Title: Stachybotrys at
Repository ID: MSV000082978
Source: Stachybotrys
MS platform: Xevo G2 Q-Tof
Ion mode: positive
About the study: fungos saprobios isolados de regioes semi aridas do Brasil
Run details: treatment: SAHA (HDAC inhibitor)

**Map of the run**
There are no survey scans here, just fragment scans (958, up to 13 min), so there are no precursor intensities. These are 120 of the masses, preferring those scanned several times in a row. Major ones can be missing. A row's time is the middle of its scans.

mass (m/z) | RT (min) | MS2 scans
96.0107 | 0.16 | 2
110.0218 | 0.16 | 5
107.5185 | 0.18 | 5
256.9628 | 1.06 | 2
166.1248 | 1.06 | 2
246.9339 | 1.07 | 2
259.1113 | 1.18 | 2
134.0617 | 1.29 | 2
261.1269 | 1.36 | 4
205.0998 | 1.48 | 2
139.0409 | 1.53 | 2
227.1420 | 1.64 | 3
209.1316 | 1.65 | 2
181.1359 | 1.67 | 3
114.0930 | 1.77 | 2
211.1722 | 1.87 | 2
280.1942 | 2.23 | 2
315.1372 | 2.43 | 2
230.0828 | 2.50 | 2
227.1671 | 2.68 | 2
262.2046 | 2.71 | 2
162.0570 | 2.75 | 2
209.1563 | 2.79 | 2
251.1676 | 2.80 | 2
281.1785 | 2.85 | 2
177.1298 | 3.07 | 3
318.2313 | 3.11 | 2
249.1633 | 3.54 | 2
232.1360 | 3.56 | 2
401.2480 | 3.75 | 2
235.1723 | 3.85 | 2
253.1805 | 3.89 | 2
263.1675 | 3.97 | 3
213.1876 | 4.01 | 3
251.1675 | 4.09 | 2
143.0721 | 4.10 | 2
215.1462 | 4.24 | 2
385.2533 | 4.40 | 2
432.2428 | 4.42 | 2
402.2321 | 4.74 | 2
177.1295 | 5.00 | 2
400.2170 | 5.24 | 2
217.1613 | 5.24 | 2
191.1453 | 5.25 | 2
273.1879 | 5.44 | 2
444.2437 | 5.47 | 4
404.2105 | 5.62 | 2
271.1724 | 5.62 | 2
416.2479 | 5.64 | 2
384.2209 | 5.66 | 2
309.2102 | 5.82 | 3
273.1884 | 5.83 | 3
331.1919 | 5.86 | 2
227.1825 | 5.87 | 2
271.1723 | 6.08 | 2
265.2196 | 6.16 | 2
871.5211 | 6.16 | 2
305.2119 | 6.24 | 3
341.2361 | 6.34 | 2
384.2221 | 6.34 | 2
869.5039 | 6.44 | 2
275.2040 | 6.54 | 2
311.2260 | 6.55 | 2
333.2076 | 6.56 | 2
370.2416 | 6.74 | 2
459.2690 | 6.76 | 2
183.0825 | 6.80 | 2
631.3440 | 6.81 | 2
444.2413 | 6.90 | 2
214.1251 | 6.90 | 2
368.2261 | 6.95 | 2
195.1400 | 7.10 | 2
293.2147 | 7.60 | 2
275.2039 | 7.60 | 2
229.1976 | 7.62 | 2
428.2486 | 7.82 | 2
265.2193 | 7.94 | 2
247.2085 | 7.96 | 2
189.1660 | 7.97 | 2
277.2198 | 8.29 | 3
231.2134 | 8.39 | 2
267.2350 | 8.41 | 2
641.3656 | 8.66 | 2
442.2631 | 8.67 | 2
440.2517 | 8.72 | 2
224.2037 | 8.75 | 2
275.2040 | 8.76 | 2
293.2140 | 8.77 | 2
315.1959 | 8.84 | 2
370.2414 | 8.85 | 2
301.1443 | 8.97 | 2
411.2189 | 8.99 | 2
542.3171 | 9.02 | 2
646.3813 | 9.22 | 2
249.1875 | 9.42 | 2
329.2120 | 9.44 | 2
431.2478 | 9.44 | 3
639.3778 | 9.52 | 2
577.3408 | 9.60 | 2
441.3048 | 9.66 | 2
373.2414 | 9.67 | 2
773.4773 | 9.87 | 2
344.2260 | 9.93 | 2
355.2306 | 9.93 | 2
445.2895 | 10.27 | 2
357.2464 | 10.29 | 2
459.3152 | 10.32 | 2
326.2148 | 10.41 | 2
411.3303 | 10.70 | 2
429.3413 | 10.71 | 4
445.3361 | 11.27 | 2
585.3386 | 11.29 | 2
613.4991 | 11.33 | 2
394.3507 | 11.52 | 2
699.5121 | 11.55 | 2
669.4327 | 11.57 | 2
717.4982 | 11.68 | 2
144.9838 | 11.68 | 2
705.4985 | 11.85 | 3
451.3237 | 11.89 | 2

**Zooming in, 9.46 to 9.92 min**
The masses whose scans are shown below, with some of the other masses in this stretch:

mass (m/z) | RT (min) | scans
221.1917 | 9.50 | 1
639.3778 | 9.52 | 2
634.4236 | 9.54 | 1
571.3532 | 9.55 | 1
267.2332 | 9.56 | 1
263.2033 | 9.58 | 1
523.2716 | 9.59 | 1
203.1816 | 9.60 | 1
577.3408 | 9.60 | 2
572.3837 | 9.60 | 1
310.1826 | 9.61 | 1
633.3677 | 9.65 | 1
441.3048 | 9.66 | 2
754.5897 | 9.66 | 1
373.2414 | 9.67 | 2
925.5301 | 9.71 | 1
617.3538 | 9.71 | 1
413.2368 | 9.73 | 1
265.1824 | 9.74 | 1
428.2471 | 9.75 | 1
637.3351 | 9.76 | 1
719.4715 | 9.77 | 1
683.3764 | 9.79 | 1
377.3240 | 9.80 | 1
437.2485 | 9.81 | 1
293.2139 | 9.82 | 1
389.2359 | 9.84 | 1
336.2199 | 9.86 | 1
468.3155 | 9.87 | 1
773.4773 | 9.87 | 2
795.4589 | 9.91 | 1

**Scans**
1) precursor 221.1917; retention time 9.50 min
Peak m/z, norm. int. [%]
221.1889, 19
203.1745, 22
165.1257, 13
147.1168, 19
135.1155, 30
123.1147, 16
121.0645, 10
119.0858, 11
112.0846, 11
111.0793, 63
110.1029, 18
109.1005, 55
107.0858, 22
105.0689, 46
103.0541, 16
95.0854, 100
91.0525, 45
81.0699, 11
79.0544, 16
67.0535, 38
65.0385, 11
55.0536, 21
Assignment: C15H25O+; most likely C15H24O as [M+H]+. No structure assigned.
Assigned peaks: 221.1889 = C15H25O+ (precursor) | 147.1168 = C11H15+ (loss of C4H10O) | 135.1155 = C10H15+ (loss of C5H10O) | 121.0645 = C8H9O+ (loss of C7H16) | 119.0858 = C9H11+ (loss of C6H14O) | 111.0793 = C7H11O+ (loss of C8H14) | 109.1005 = C8H13+ (loss of C7H12O) | 107.0858 = C8H11+ (loss of C7H14O) | 105.0689 = C8H9+ (loss of C7H16O) | 103.0541 = C8H7+ | 95.0854 = C7H11+ (loss of C8H14O) | 81.0699 = C6H9+ (loss of C9H16O) | 79.0544 = C6H7+ (loss of C9H18O) | 67.0535 = C5H7+ (loss of C10H18O) | 65.0385 = C5H5+ (loss of C10H20O) | 55.0536 = C4H7+ (loss of C11H18O)
Chance of each structure for C15H24O [M+H]+: b-Caryophyllene oxide, C=C1CCC2OC2(C)CCC2C1CC2(C)C, p=0.17 | none of these, p=0.83

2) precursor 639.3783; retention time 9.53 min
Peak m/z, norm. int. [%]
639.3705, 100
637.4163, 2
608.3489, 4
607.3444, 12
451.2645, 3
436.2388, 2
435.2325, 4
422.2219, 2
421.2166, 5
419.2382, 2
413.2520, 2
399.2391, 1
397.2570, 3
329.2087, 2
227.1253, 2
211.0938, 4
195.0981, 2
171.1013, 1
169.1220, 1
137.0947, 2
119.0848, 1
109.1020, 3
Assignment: Neutral losses: CH4O to 607.3444. Small ions: 119.0848 C9H11+, 109.1020 C8H13+.

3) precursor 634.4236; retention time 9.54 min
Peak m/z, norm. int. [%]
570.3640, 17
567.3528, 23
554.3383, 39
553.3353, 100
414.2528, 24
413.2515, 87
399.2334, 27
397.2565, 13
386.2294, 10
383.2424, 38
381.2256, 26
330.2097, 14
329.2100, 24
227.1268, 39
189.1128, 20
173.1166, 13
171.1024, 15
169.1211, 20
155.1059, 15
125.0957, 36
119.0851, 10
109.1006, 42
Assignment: Small ions: 119.0851 C9H11+, 109.1006 C8H13+.

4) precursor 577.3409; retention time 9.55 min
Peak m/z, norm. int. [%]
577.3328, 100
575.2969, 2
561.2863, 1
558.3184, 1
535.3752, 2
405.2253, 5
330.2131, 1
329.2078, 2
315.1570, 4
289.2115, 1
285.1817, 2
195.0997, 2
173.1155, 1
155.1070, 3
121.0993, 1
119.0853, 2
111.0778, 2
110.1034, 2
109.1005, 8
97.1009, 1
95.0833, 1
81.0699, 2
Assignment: Tentative composition C30H50NaO9+. Another ion of the same compound would help confirm this.
Assigned peaks: 577.3328 = C30H50NaO9+ (precursor) | 329.2078 = C19H30NaO3+ | 289.2115 = C17H30NaO2+ | 285.1817 = C17H26NaO2+ | 195.0997 = C9H16NaO3+ | 155.1070 = C9H15O2+ | 119.0853 = C9H11+ | 111.0778 = C5H12NaO+ | 109.1005 = C8H13+ | 97.1009 = C7H13+ | 81.0699 = C6H9+

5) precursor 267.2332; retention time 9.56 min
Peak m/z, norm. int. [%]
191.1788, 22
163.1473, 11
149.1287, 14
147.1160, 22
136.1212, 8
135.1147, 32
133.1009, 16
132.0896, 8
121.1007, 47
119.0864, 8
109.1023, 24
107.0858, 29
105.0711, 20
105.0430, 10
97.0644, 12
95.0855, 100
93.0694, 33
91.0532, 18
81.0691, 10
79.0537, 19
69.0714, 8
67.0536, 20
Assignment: The ion is C17H31O2+.
Assigned peaks: 191.1788 = C14H23+ (loss of C3H8O2) | 163.1473 = C12H19+ (loss of C5H12O2) | 119.0864 = C9H11+ | 107.0858 = C8H11+ (loss of C9H20O2) | 97.0644 = C6H9O+ (loss of C11H22O) | 95.0855 = C7H11+ (loss of C10H20O2) | 93.0694 = C7H9+ (loss of C10H22O2) | 91.0532 = C7H7+ | 81.0691 = C6H9+ (loss of C11H22O2) | 79.0537 = C6H7+ (loss of C11H24O2) | 67.0536 = C5H7+

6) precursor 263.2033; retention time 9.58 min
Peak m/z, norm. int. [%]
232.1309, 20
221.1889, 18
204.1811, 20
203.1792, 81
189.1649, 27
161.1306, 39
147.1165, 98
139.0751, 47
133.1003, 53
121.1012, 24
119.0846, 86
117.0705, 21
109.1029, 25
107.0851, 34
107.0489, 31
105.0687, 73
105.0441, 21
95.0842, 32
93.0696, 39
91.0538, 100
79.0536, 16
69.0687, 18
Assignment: The ion is C17H27O2+. Likely class: Prenol lipids.
Assigned peaks: 221.1889 = C15H25O+ (loss of C2H2O) | 203.1792 = C15H23+ (loss of C2H4O2) | 147.1165 = C11H15+ (loss of C6H12O2) | 139.0751 = C8H11O2+ (loss of C9H16) | 119.0846 = C9H11+ (loss of C8H16O2) | 117.0705 = C9H9+ (loss of C8H18O2) | 107.0851 = C8H11+ (loss of C9H16O2) | 107.0489 = C7H7O+ (loss of C10H20O) | 105.0687 = C8H9+ (loss of C9H18O2) | 95.0842 = C7H11+ (loss of C10H16O2) | 93.0696 = C7H9+ (loss of C10H18O2) | 91.0538 = C7H7+ (loss of C10H20O2) | 79.0536 = C6H7+ (loss of C11H20O2) | 69.0687 = C5H9+ (loss of C12H18O2)

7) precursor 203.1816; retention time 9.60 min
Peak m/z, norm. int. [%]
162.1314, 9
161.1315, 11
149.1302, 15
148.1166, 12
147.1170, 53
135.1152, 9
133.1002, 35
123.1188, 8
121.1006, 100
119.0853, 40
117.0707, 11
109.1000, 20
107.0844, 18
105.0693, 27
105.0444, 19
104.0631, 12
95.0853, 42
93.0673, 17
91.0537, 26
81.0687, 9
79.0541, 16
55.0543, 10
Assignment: The ion is C15H23+.
Assigned peaks: 161.1315 = C12H17+ (loss of C3H6) | 147.1170 = C11H15+ (loss of C4H8) | 119.0853 = C9H11+ (loss of C6H12) | 117.0707 = C9H9+ (loss of C6H14) | 109.1000 = C8H13+ (loss of C7H10) | 107.0844 = C8H11+ (loss of C7H12) | 105.0693 = C8H9+ (loss of C7H14) | 95.0853 = C7H11+ (loss of C8H12) | 91.0537 = C7H7+ (loss of C8H16) | 81.0687 = C6H9+ (loss of C9H14) | 79.0541 = C6H7+ (loss of C9H16) | 55.0543 = C4H7+ (loss of C11H16)

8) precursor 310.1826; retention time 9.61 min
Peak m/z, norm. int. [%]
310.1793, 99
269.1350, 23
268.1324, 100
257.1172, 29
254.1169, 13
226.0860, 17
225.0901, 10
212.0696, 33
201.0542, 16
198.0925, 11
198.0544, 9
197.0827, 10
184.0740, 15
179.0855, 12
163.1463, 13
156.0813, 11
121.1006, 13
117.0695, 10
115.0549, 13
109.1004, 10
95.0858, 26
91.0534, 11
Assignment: The ion is C20H24NO2+.
Assigned peaks: 310.1793 = C20H24NO2+ (precursor) | 268.1324 = C17H18NO2+ (loss of C3H6) | 254.1169 = C16H16NO2+ (loss of C4H8) | 226.0860 = C14H12NO2+ (loss of C6H12) | 225.0901 = C15H13O2+ (loss of C5H11N) | 212.0696 = C13H10NO2+ (loss of C7H14) | 198.0544 = C12H8NO2+ (loss of C8H16) | 179.0855 = C14H11+ (loss of C6H13NO2) | 156.0813 = C11H10N+ (loss of C9H14O2) | 117.0695 = C9H9+ (loss of C11H15NO2) | 115.0549 = C9H7+ (loss of C11H17NO2) | 109.1004 = C8H13+ | 95.0858 = C7H11+ | 91.0534 = C7H7+

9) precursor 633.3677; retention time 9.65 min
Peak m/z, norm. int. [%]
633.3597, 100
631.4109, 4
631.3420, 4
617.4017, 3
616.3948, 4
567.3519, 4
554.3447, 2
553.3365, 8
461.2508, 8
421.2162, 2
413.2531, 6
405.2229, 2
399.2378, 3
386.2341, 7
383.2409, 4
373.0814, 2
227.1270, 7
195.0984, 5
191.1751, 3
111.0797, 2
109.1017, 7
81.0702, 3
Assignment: Small ions: 109.1017 C8H13+, 81.0702 C6H9+.

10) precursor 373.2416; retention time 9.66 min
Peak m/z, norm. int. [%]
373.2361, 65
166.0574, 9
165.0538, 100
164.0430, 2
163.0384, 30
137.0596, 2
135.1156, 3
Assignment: C23H33O4+; most likely C23H32O4 as [M+H]+. No structure assigned. Likely class: Prenol lipids.
Assigned peaks: 373.2361 = C23H33O4+ (precursor) | 165.0538 = C9H9O3+ | 163.0384 = C9H7O3+
Chance of each structure for C23H32O4 [M+H]+: LL-Z1272.Episilon, CC(=CCc1c(O)cc(C)c(C=O)c1O)CCC1(C)C(C)CCC(=O)C1C, p=0.23 | Cc1cc(O)c2c(c1C=O)OC1(C2)C(C)CCC2C(C)(C)C(O)CCC21C, p=0.17 | CC1=C(Cc2c(O)cc(C)c(C=O)c2O)C2(C)CCC(O)C(C)(C)C2CC1, p=0.05 | none of these, p=0.55

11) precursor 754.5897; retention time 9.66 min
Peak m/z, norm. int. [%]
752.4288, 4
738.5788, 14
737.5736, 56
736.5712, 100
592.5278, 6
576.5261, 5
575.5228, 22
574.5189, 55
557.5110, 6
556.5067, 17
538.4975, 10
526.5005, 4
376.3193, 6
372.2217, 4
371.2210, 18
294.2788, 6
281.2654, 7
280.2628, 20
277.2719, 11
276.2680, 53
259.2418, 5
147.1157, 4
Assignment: C43H80NO9+; most likely C43H79NO9 as [M+H]+. No structure assigned.
Assigned peaks: 737.5736 = C43H79NO8+• | 736.5712 = C43H78NO8+ (loss of H2O) | 592.5278 = C37H70NO4+ (loss of C6H10O5) | 574.5189 = C37H68NO3+ (loss of C6H12O6) | 556.5067 = C37H66NO2+ (loss of C6H14O7) | 526.5005 = C36H64NO+ | 376.3193 = C24H42NO2+ | 371.2210 = C23H31O4+ | 294.2788 = C19H36NO+ | 280.2628 = C18H34NO+ | 276.2680 = C19H34N+ | 259.2418 = C19H31+ | 147.1157 = C11H15+

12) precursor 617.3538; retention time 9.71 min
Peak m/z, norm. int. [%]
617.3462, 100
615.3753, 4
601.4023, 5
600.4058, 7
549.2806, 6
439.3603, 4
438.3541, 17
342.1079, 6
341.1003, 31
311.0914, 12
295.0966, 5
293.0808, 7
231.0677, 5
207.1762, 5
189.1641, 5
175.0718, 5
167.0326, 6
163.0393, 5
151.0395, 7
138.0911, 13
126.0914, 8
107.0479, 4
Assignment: No confident match or formula.

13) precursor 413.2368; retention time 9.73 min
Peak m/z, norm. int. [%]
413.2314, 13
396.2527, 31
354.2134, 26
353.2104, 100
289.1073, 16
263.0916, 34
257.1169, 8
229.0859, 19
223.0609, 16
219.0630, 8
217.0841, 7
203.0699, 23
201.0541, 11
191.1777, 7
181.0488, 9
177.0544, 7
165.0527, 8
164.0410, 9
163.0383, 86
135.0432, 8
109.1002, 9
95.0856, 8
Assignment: The ion is C25H33O5+. Possibly formed in the source.
Assigned peaks: 413.2314 = C25H33O5+ (precursor) | 353.2104 = C23H29O3+ (loss of C2H4O2) | 289.1073 = C16H17O5+ (loss of C9H16) | 263.0916 = C14H15O5+ (loss of C11H18) | 257.1169 = C16H17O3+ (loss of C9H16O2) | 229.0859 = C14H13O3+ (loss of C11H20O2) | 223.0609 = C11H11O5+ (loss of C14H22) | 217.0841 = C13H13O3+ (loss of C12H20O2) | 203.0699 = C12H11O3+ | 201.0541 = C12H9O3+ | 191.1777 = C14H23+ | 181.0488 = C9H9O4+ | 177.0544 = C10H9O3+ | 163.0383 = C9H7O3+ | 135.0432 = C8H7O2+ | 109.1002 = C8H13+ | 95.0856 = C7H11+

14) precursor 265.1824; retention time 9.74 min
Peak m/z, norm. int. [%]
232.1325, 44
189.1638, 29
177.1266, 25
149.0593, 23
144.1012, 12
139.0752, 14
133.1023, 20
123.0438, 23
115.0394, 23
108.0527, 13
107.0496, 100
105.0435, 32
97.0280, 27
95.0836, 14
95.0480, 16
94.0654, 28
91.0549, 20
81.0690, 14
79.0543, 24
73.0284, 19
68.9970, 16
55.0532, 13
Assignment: Tentative composition C16H25O3+.
Assigned peaks: 189.1638 = C14H21+ (loss of C2H4O3) | 177.1266 = C12H17O+ (loss of C4H8O2) | 149.0593 = C9H9O2+ (loss of C7H16O) | 139.0752 = C8H11O2+ (loss of C8H14O) | 123.0438 = C7H7O2+ (loss of C9H18O) | 115.0394 = C5H7O3+ (loss of C11H18) | 107.0496 = C7H7O+ (loss of C9H18O2) | 97.0280 = C5H5O2+ (loss of C11H20O) | 95.0480 = C6H7O+ (loss of C10H18O2) | 91.0549 = C7H7+ (loss of C9H18O3) | 81.0690 = C6H9+ (loss of C10H16O3) | 79.0543 = C6H7+ (loss of C10H18O3) | 73.0284 = C3H5O2+ (loss of C13H20O) | 68.9970 = C3HO2+ (loss of C13H24O) | 55.0532 = C4H7+

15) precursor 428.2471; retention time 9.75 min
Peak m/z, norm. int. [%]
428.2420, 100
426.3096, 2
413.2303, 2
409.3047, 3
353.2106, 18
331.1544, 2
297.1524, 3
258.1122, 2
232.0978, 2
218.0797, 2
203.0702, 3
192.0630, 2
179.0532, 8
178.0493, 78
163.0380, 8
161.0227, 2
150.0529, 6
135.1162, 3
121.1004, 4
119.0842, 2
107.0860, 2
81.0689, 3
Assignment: C25H34NO5+; most likely C25H33NO5 as [M+H]+. No structure assigned.
Assigned peaks: 428.2420 = C25H34NO5+ (precursor) | 353.2106 = C23H29O3+ (loss of C2H5NO2) | 203.0702 = C12H11O3+ | 178.0493 = C9H8NO3+ | 163.0380 = C9H7O3+
Chance of each structure for C25H33NO5 [M+H]+: Acetylstachyflin, CC(=O)OC1CCC23Oc4c(c(O)cc5c4CN=C5O)CC2(C)C(C)CCC3C1(C)C, p=0.21 | Memnobotrin A, CC(=O)OC1CCC2(C)C3Cc4c(O)cc5c(c4OC3(C)CCC2C1(C)C)CN=C5O, p=0.07 | Stachybomycin E, CC(=O)OC1CCC2(C)C(CCC(C)C23Cc2c(O)cc4c(c2O3)CN=C4O)C1(C)C, p=0.06 | none of these, p=0.66

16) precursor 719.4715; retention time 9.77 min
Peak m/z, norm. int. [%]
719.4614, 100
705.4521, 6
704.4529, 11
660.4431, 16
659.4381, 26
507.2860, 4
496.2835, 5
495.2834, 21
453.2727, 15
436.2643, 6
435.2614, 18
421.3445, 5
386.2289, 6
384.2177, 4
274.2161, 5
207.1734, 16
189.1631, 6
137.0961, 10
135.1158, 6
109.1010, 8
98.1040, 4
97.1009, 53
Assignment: Small ions: 109.1010 C8H13+, 97.1009 C7H13+.

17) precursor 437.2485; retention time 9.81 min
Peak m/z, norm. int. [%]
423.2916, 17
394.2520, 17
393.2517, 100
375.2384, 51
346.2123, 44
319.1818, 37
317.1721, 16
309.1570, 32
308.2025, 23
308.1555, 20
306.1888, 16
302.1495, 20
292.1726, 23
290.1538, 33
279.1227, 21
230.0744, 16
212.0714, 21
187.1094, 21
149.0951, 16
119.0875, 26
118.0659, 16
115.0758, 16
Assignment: Neutral losses: CO2 to 393.2517, C5H7NO3 to 308.2025. Small ions: 118.0659 C8H8N+, 115.0758 C6H11O2+.

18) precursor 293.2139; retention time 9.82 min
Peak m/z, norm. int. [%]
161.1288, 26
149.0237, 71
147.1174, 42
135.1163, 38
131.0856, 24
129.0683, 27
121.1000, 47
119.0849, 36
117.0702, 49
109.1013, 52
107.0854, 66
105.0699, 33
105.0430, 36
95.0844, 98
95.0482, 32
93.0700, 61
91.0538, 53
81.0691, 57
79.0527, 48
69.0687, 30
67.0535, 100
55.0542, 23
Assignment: Level 3: related to FA 18:3, with +O -H2 (+13.9793 Da). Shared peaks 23, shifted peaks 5. That gives C18H28O3 ([M+H]+). The link is tentative.
Assigned peaks: 147.1174 = C11H15+ (loss of C7H14O3) | 135.1163 = C10H15+ (loss of C8H14O3) | 131.0856 = C10H11+ (loss of C8H18O3) | 119.0849 = C9H11+ (loss of C9H18O3) | 117.0702 = C9H9+ (loss of C9H20O3) | 109.1013 = C8H13+ (loss of C10H16O3) | 107.0854 = C8H11+ (loss of C10H18O3) | 105.0699 = C8H9+ (loss of C10H20O3) | 95.0844 = C7H11+ (loss of C11H18O3) | 95.0482 = C6H7O+ (loss of C12H22O2) | 93.0700 = C7H9+ | 91.0538 = C7H7+ | 81.0691 = C6H9+ | 69.0687 = C5H9+ | 67.0535 = C5H7+ | 55.0542 = C4H7+

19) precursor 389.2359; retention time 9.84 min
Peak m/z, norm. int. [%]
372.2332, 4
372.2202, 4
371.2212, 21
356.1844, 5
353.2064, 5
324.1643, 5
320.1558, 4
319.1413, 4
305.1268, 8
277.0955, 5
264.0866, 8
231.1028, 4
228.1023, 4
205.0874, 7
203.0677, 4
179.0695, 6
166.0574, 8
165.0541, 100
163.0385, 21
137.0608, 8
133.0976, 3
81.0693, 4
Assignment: C23H33O5+; most likely C23H32O5 as [M+H]+. No structure assigned.
Assigned peaks: 371.2212 = C23H31O4+ (loss of H2O) | 179.0695 = C10H11O3+ | 165.0541 = C9H9O3+ | 163.0385 = C9H7O3+ | 81.0693 = C6H9+
Chance of each structure for C23H32O5 [M+H]+: C=C(CCC1(C)C(C)CCC(=O)C1C)C(O)Cc1c(O)cc(C)c(C=O)c1O, p=0.21 | CC(=CCc1c(O)cc(C)c(C=O)c1O)C(O)CC1(C)C(C)CCC(=O)C1C, p=0.09 | none of these, p=0.70

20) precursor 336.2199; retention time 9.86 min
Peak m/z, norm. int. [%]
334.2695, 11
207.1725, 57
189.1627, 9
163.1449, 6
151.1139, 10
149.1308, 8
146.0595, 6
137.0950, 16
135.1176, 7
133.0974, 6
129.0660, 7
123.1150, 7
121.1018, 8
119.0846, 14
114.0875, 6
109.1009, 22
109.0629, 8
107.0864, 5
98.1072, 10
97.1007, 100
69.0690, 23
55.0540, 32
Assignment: The ion is C19H30NO4+.
Assigned peaks: 207.1725 = C14H23O+ (loss of C5H7NO3) | 189.1627 = C14H21+ (loss of C5H9NO4) | 146.0595 = C9H8NO+ (loss of C10H22O3) | 137.0950 = C9H13O+ (loss of C10H17NO3) | 135.1176 = C10H15+ | 119.0846 = C9H11+ | 109.1009 = C8H13+ | 97.1007 = C7H13+ | 69.0690 = C5H9+ | 55.0540 = C4H7+

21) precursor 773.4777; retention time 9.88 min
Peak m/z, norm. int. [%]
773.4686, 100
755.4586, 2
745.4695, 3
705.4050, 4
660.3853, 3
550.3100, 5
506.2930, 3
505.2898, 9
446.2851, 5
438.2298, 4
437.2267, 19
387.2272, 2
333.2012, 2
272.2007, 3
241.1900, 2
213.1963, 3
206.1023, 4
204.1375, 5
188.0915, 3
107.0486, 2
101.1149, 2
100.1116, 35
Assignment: Tentative composition C41H65N4O10+.
Assigned peaks: 773.4686 = C41H65N4O10+ (precursor) | 755.4586 = C41H63N4O9+ (loss of H2O) | 745.4695 = C40H65N4O9+ (loss of CO) | 705.4050 = C36H57N4O10+ (loss of C5H8) | 550.3100 = C28H44N3O8+ | 505.2898 = C27H41N2O7+ | 446.2851 = C21H40N3O7+ | 437.2267 = C22H33N2O7+ | 387.2272 = C22H31N2O4+ | 333.2012 = C15H29N2O6+ | 272.2007 = C18H26NO+ | 241.1900 = C13H25N2O2+ | 213.1963 = C12H25N2O+ | 206.1023 = C8H16NO5+ | 204.1375 = C13H18NO+ | 188.0915 = C8H14NO4+ | 107.0486 = C7H7O+ | 100.1116 = C6H14N+
Chance of each structure for C41H64N4O10 [M+H]+: Cymodepsipeptide, CC(C)=CCOc1ccc(CC2NC(=O)C(CC(C)C)OC(=O)C(C(C)C)OC(=O)C(CO)NC(=O)C(CC(C)C)NC(=O)C(CC(C)C)N(C)C2=O)cc1, p=0.11 | none of these, p=0.89

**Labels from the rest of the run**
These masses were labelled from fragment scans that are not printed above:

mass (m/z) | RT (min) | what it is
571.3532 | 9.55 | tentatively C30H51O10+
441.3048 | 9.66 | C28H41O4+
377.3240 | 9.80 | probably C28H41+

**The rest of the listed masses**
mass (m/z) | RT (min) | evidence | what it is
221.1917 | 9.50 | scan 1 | probably C15H24O [M+H]+
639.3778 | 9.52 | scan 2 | unknown
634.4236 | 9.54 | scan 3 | unknown
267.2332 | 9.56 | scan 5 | C17H31O2+
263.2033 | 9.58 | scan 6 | C17H27O2+
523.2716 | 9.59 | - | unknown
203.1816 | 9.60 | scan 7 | C15H23+
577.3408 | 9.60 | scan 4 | tentatively C30H50NaO9+
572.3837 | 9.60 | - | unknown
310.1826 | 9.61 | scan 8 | C20H24NO2+
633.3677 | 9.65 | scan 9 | unknown
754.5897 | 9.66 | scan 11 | probably C43H79NO9 [M+H]+
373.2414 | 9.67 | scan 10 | probably C23H32O4 [M+H]+
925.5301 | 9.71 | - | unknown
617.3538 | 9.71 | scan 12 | unknown
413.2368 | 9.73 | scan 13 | C25H33O5+
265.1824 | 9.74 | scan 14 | tentatively C16H25O3+
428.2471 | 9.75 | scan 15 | probably C25H33NO5 [M+H]+
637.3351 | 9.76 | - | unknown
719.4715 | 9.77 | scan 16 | unknown
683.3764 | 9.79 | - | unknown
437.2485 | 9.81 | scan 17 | unknown
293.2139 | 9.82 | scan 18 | probably C18H28O3 [M+H]+
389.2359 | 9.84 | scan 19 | probably C23H32O5 [M+H]+
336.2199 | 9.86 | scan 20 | C19H30NO4+
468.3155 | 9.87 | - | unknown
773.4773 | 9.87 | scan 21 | tentatively C41H65N4O10+
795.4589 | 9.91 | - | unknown